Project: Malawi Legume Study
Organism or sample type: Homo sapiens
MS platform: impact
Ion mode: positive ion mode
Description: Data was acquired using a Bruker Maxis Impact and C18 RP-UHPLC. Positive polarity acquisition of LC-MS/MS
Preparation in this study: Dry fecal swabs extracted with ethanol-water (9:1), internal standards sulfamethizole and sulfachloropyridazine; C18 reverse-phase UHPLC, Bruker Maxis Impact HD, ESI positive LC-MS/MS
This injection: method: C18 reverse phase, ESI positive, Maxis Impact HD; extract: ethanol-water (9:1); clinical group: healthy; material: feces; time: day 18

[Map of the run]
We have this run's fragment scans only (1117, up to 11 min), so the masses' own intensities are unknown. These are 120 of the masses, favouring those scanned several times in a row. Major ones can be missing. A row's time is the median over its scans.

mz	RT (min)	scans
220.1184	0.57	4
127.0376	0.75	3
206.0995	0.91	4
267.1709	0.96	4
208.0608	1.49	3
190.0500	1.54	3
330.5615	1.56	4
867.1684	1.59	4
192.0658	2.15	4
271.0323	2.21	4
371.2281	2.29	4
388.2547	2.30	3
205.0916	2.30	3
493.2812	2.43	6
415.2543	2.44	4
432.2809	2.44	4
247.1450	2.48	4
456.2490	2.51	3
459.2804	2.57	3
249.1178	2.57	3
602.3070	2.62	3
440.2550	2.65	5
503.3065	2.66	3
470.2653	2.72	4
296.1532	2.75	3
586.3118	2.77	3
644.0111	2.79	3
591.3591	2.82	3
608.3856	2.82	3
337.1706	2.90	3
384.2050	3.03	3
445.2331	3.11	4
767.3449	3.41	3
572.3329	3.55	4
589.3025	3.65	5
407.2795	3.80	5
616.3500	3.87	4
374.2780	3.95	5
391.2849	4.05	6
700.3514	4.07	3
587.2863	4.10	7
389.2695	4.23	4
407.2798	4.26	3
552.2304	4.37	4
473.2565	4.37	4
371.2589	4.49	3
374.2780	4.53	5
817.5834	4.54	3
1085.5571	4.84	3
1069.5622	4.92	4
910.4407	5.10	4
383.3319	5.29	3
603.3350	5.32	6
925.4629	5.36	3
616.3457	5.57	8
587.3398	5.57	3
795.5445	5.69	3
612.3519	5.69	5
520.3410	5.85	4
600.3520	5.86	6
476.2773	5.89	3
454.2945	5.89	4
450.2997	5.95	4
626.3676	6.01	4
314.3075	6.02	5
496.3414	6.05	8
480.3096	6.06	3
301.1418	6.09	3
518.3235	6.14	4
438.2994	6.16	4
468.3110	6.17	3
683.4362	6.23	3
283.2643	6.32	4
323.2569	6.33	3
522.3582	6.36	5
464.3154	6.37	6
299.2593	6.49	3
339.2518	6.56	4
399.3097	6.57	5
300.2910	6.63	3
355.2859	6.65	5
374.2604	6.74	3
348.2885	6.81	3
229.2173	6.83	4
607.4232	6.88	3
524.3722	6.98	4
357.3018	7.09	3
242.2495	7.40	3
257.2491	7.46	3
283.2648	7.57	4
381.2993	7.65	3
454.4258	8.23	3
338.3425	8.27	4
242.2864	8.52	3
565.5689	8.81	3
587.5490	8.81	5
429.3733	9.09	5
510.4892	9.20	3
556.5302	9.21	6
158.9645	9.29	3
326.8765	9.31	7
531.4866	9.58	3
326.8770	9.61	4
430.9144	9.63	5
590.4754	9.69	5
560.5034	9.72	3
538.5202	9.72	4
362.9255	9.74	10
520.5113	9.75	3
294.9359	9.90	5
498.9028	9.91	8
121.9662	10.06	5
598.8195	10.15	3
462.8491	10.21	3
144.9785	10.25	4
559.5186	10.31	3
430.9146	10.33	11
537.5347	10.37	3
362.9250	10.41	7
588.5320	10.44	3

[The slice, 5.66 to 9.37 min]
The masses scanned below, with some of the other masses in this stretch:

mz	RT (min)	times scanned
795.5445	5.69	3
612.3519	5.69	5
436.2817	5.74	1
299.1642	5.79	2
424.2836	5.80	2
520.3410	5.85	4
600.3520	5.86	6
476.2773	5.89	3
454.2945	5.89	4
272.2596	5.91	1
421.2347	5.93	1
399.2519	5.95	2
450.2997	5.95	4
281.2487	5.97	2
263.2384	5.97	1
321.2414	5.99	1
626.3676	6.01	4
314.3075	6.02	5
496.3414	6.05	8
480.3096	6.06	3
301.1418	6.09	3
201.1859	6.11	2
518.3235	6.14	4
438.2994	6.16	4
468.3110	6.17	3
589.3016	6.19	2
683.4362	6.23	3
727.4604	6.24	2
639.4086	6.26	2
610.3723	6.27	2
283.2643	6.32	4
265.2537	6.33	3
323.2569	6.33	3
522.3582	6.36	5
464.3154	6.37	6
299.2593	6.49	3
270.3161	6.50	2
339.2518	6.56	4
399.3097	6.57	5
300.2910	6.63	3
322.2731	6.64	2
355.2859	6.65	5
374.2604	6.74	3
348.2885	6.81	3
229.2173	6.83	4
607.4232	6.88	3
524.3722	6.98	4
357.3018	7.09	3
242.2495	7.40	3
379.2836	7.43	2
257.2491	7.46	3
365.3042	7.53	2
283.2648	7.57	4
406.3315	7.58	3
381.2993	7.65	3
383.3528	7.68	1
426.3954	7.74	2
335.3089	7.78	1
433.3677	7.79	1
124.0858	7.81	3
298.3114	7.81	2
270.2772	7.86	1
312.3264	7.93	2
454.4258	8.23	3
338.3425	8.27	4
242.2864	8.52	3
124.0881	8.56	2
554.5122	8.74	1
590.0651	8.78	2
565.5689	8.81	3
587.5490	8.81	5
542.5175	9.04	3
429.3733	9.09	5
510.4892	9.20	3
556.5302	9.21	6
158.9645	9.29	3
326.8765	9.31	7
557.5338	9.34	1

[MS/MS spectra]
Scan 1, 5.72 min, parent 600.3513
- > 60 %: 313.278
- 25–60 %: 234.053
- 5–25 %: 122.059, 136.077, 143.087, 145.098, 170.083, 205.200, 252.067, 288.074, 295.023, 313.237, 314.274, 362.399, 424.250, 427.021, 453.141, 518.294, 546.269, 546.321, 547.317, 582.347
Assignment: Mass differences fit 3 H2O to 546.321. Low-mass fragments fit 143.087 C11H11+. No formula scored well. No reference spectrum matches.

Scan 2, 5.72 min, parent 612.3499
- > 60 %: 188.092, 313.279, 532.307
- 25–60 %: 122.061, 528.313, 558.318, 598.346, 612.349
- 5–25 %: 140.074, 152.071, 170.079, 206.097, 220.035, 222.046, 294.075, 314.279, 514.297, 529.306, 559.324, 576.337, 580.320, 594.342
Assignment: Mass differences fit H2O to 594.342, 3 H2O to 558.318. Low-mass fragments fit 152.071 C8H10NO2+, 122.061 C7H8NO+. No formula scored well. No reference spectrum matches.

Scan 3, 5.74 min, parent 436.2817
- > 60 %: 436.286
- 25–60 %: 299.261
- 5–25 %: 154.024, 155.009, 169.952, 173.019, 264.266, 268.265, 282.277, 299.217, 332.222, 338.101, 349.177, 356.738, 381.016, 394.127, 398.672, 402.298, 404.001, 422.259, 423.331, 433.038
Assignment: Ion formula probably C21H43NO6P+. A better scan would help confirm this.

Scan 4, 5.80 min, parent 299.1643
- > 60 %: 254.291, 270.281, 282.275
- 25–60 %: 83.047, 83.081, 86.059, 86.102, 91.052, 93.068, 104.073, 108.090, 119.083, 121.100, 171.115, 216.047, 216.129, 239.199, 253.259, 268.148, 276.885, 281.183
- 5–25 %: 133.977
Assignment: Ion formula probably C19H23O3+. Much of the strong signal is not assigned to this ion.

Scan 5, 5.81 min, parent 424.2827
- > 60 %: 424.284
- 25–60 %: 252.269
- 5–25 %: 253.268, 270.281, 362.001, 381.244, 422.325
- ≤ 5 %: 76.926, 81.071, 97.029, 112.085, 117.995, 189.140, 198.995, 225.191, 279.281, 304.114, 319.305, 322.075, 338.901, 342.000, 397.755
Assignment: Ion formula probably C20H43NO6P+. A better scan would help confirm this.

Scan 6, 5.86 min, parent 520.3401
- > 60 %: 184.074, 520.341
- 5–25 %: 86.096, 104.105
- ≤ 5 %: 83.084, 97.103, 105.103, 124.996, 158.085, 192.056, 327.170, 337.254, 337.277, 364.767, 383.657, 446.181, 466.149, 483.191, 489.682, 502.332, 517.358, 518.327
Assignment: A weak lead: LPC 18:2, C26H50NO7P, [M+H]+.
Annotated peaks: 86.096 C5H12N+; 184.074 C5H15NO4P+; 520.341 C26H51NO7P+ precursor

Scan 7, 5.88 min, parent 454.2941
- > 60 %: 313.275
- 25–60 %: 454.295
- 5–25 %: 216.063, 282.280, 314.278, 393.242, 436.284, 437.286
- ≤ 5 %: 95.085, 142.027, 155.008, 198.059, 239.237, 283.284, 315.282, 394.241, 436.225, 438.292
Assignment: Fragments are those of a lysophosphatidylethanolamine. Mass fits LPE 16:0, C21H44NO7P, as [M+H]+. Branching and the place of the chain on the backbone are not determined.
Annotated peaks: 216.063 C5H15NO6P+; 282.280 C18H36NO+; 313.275 C19H37O3+; 393.242 C19H38O6P+ (C2H7NO lost); 436.284 C21H43NO6P+ (H2O lost); 454.295 C21H45NO7P+ precursor

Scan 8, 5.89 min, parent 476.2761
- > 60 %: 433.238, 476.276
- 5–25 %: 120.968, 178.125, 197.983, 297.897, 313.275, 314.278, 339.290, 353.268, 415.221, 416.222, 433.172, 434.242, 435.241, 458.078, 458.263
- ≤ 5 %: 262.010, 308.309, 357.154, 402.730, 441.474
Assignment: Appears at about the same time as scan 7, and the two masses fit one molecule, C21H44NO7P, as [M+H]+ there and [M+Na]+ here. So this ion is probably C21H44NNaO7P+.

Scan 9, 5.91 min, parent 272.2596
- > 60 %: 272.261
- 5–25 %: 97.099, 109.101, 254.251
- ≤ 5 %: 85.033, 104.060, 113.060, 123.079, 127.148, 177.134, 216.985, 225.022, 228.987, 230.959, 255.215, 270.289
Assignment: Ion formula probably C16H34NO2+. A better scan would help confirm this.

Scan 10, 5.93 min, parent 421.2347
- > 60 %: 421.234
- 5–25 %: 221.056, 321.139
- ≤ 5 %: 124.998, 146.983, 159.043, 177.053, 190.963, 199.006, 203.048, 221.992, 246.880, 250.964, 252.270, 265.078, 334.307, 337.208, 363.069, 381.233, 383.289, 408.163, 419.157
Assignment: Ion formula C18H39NaO7P+; adduct and structure open.

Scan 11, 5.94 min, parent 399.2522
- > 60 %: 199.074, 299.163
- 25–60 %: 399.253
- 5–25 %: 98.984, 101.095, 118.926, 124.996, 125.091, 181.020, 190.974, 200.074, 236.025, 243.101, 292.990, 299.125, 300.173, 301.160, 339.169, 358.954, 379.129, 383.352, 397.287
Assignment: Likely Tri(butoxyethyl)phosphate, CCCCOCCOP(=O)(OCCOCCCC)OCCOCCCC or a close isomer (C18H39O7P, [M+H]+). Class: Organic phosphoric acids and derivatives.
Annotated peaks: 98.984 H4O4P+; 101.095 C6H13O+; 243.101 C8H20O6P+; 299.125 C11H24O7P+; 299.163 C12H28O6P+; 399.253 C18H40O7P+ precursor
Candidates for C18H39O7P [M+H]+, with the chance of each: Tri(butoxyethyl)phosphate, CCCCOCCOP(=O)(OCCOCCCC)OCCOCCCC (0.54); tris[1-(2-methylpropoxy)ethyl] phosphate, CC(C)COC(C)OP(=O)(OC(C)OCC(C)C)OC(C)OCC(C)C (0.14); not listed (0.32)

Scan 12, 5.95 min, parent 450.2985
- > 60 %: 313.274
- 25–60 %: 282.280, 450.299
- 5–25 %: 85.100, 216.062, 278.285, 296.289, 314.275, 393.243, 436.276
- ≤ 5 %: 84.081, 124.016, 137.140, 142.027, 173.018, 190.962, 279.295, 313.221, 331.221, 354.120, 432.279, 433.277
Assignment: A weak lead: LPE O-17:2, C22H44NO6P, [M+H]+. A better scan would help confirm this.
Annotated peaks: 142.027 C2H9NO4P+; 216.062 C5H15NO6P+; 278.285 C19H36N+; 282.280 C18H36NO+; 313.274 C19H37O3+; 450.299 C22H45NO6P+ precursor

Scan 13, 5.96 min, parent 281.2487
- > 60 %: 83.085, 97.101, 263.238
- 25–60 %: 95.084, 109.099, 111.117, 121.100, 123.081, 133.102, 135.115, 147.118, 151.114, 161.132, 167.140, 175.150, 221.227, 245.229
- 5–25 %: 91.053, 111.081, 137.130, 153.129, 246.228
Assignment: Ion formula C18H33O2+; adduct and structure open. A better scan would help confirm this.

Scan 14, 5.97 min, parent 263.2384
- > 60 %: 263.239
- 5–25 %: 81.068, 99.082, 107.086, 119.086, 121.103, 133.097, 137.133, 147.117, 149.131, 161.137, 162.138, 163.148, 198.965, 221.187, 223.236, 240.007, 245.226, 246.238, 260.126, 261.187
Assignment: Ion formula C18H31O+; adduct and structure open.

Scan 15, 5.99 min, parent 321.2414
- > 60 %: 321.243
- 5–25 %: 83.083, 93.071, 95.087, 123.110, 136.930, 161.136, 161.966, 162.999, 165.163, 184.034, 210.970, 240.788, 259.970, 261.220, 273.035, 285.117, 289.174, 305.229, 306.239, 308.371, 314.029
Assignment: Ion formula probably C20H33O3+. A better scan would help confirm this.

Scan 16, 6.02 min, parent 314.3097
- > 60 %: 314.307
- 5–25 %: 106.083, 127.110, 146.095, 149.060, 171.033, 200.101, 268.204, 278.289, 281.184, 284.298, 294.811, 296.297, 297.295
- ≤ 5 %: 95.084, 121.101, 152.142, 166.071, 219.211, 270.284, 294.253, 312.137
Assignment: Mass differences fit H2O to 296.297, CH2O to 284.298, 2 H2O to 278.289. No formula scored well. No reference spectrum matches.

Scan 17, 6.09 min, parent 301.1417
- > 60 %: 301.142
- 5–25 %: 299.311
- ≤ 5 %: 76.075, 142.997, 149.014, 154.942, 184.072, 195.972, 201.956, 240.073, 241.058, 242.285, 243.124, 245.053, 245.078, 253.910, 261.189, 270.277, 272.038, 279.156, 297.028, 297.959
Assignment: Ion formula probably C16H22NaO4+. A better scan would help confirm this.

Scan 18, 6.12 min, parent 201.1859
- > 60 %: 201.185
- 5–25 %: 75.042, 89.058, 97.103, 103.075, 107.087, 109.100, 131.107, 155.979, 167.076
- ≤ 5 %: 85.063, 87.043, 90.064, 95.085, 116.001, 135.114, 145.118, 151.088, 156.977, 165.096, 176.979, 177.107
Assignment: Ion formula probably C12H25O2+.

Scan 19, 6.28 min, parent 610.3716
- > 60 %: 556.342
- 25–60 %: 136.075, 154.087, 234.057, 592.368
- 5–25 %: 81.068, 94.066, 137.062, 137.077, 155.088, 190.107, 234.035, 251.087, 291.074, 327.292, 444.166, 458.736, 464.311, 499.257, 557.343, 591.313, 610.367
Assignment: Mass differences fit 3 H2O to 556.342, C6H10O4 to 464.311. Low-mass fragments fit 154.087 C8H12NO2+, 94.066 C6H8N+. No formula scored well. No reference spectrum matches.

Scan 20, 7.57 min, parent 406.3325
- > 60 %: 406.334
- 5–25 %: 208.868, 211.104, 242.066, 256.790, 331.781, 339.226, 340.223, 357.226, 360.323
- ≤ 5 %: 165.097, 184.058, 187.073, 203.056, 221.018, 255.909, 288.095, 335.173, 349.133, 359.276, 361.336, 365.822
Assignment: Ion formula probably C25H44NO3+.

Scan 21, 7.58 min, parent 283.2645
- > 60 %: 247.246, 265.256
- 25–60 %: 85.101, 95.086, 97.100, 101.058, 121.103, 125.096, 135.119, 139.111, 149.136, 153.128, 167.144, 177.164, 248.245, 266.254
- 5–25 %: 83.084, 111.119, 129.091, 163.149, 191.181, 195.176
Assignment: Ion formula C18H35O2+; adduct and structure open.

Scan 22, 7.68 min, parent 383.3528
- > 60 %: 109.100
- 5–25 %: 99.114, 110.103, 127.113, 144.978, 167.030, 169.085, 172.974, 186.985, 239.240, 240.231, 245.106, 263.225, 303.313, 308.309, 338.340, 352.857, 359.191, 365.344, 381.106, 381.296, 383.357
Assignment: Ion formula C24H47O3+; adduct and structure open. A better scan would help confirm this.
Annotated peaks: 109.100 C8H13+; 127.113 C8H15O+; 365.344 C24H45O2+ (H2O lost)

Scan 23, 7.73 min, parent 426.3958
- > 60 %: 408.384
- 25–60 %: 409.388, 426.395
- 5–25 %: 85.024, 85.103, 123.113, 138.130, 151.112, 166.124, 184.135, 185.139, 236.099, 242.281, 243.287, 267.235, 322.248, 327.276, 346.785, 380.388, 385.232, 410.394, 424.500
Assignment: Ion formula C26H52NO3+; adduct and structure open. A better scan would help confirm this.

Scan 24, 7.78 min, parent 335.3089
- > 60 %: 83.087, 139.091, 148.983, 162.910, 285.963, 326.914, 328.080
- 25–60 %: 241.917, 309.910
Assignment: Ion formula probably C21H39N2O+. A better scan would help confirm this. Much of the strong signal is not assigned to this ion.

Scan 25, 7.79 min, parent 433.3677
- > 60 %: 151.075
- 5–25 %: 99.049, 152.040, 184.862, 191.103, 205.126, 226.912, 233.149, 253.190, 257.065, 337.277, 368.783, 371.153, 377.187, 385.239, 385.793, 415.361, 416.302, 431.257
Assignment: Ion formula probably C28H49O3+.
Annotated peaks: 151.075 C9H11O2+

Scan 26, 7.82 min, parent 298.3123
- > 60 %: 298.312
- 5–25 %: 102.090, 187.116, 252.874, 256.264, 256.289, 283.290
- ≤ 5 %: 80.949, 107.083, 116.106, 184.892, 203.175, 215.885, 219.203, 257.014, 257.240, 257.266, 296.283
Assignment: C19H40NO+; most likely C19H39NO as [M+H]+. No structure assigned.

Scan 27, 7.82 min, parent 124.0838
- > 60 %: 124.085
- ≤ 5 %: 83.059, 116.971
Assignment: Ion formula probably C4H11N3Na+. A better scan would help confirm this.
Annotated peaks: 83.059 C4H7N2+; 124.085 C4H11N3Na+ precursor

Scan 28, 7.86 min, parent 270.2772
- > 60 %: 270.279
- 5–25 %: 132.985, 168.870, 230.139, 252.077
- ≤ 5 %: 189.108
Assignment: Ion formula probably C17H36NO+. A better scan would help confirm this.

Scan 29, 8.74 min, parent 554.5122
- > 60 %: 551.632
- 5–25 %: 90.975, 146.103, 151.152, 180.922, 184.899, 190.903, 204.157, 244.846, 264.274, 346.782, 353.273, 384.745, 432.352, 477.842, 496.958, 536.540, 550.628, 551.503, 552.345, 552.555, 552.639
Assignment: Ion formula probably C34H68NO4+. A better scan would help confirm this. Much of the strong signal is not assigned to this ion.

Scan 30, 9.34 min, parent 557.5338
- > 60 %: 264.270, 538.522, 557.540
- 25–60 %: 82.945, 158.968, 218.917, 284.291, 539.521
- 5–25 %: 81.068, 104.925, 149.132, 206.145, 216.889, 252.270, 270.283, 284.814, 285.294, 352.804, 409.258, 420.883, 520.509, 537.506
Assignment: Mass differences fit H2O to 539.521. No formula scored well. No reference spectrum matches.

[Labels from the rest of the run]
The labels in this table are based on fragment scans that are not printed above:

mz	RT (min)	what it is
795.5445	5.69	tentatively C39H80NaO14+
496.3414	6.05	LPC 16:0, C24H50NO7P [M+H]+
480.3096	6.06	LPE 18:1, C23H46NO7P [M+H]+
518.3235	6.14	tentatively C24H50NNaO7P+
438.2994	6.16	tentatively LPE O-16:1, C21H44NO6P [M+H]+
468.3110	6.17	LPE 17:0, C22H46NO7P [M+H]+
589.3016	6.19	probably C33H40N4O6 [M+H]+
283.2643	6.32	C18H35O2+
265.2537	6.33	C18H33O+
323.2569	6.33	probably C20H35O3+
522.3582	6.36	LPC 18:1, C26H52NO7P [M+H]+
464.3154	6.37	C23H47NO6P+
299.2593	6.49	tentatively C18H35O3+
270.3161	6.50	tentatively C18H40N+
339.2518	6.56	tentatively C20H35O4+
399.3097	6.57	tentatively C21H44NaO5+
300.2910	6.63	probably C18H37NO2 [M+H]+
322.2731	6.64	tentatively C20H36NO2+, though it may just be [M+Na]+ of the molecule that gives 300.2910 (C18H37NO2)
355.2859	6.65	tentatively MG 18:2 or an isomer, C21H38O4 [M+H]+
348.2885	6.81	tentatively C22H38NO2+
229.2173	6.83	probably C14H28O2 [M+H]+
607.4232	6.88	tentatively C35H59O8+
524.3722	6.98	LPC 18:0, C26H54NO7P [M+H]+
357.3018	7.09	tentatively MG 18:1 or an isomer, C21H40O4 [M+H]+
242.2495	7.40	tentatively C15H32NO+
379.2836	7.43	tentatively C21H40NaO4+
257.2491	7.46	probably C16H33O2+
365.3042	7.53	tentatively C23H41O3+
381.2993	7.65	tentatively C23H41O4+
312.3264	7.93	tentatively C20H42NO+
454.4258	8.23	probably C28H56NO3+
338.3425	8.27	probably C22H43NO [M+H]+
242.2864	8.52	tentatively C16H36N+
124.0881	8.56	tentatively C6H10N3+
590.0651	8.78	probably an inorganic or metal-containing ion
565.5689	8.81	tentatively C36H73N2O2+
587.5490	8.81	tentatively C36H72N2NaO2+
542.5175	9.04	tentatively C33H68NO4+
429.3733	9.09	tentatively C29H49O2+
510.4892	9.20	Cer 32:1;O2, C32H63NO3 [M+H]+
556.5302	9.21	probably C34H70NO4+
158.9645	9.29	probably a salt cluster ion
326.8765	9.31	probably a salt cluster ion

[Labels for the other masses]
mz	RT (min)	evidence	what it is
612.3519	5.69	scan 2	unknown
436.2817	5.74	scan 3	tentatively C21H43NO6P+
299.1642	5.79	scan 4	tentatively C19H23O3+ (the spectrum may be mixed)
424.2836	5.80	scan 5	tentatively C20H43NO6P+
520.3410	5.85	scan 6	tentatively LPC 18:2, C26H50NO7P [M+H]+
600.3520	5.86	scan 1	unknown
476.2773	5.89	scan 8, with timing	probably [M+Na]+ of the molecule that gives 454.2945 (LPE 16:0)
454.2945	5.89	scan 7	LPE 16:0, C21H44NO7P [M+H]+
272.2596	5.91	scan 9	tentatively C16H34NO2+
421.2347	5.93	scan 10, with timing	probably [M+Na]+ of the molecule that gives 399.2519 (likely Tri(butoxyethyl)phosphate or an isomer), usually a lab contaminant
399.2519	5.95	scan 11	likely Tri(butoxyethyl)phosphate or an isomer, C18H39O7P [M+H]+, usually a lab contaminant
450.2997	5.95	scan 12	tentatively LPE O-17:2, C22H44NO6P [M+H]+
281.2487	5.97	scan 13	probably C18H33O2+
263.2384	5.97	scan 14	probably C18H31O+
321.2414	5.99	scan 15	tentatively C20H33O3+
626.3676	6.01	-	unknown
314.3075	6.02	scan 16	unknown
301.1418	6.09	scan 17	tentatively C16H22NaO4+
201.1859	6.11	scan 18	tentatively C12H25O2+
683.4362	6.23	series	probably a PEG-type polymer or detergent, in a series with steps of C2H4O
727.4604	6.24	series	probably a PEG-type polymer or detergent, in a series with steps of C2H4O
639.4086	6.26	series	probably a PEG-type polymer or detergent, in a series with steps of C2H4O
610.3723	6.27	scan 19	unknown
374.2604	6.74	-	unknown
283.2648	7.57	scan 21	probably C18H35O2+
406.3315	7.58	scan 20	tentatively C25H44NO3+
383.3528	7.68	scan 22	probably C24H47O3+
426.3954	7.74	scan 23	probably C26H52NO3+
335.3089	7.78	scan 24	tentatively C21H39N2O+ (the spectrum may be mixed)
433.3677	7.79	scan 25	tentatively C28H49O3+
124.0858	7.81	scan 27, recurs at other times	tentatively C4H11N3Na+ (perhaps background, or a peak's tail)
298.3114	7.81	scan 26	probably C19H39NO [M+H]+
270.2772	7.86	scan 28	tentatively C17H36NO+
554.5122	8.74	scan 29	tentatively C34H68NO4+ (the spectrum may be mixed)
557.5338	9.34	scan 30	unknown

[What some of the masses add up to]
- At 5.89 min, 2 masses probably come from one molecule, LPE 16:0 (C21H44NO7P): 454.2945 [M+H]+ and 476.2773 [M+Na]+.
- At 5.95 min, 2 masses probably come from one molecule, likely Tri(butoxyethyl)phosphate or an isomer (C18H39O7P), usually a lab contaminant: 399.2519 [M+H]+ and 421.2347 [M+Na]+.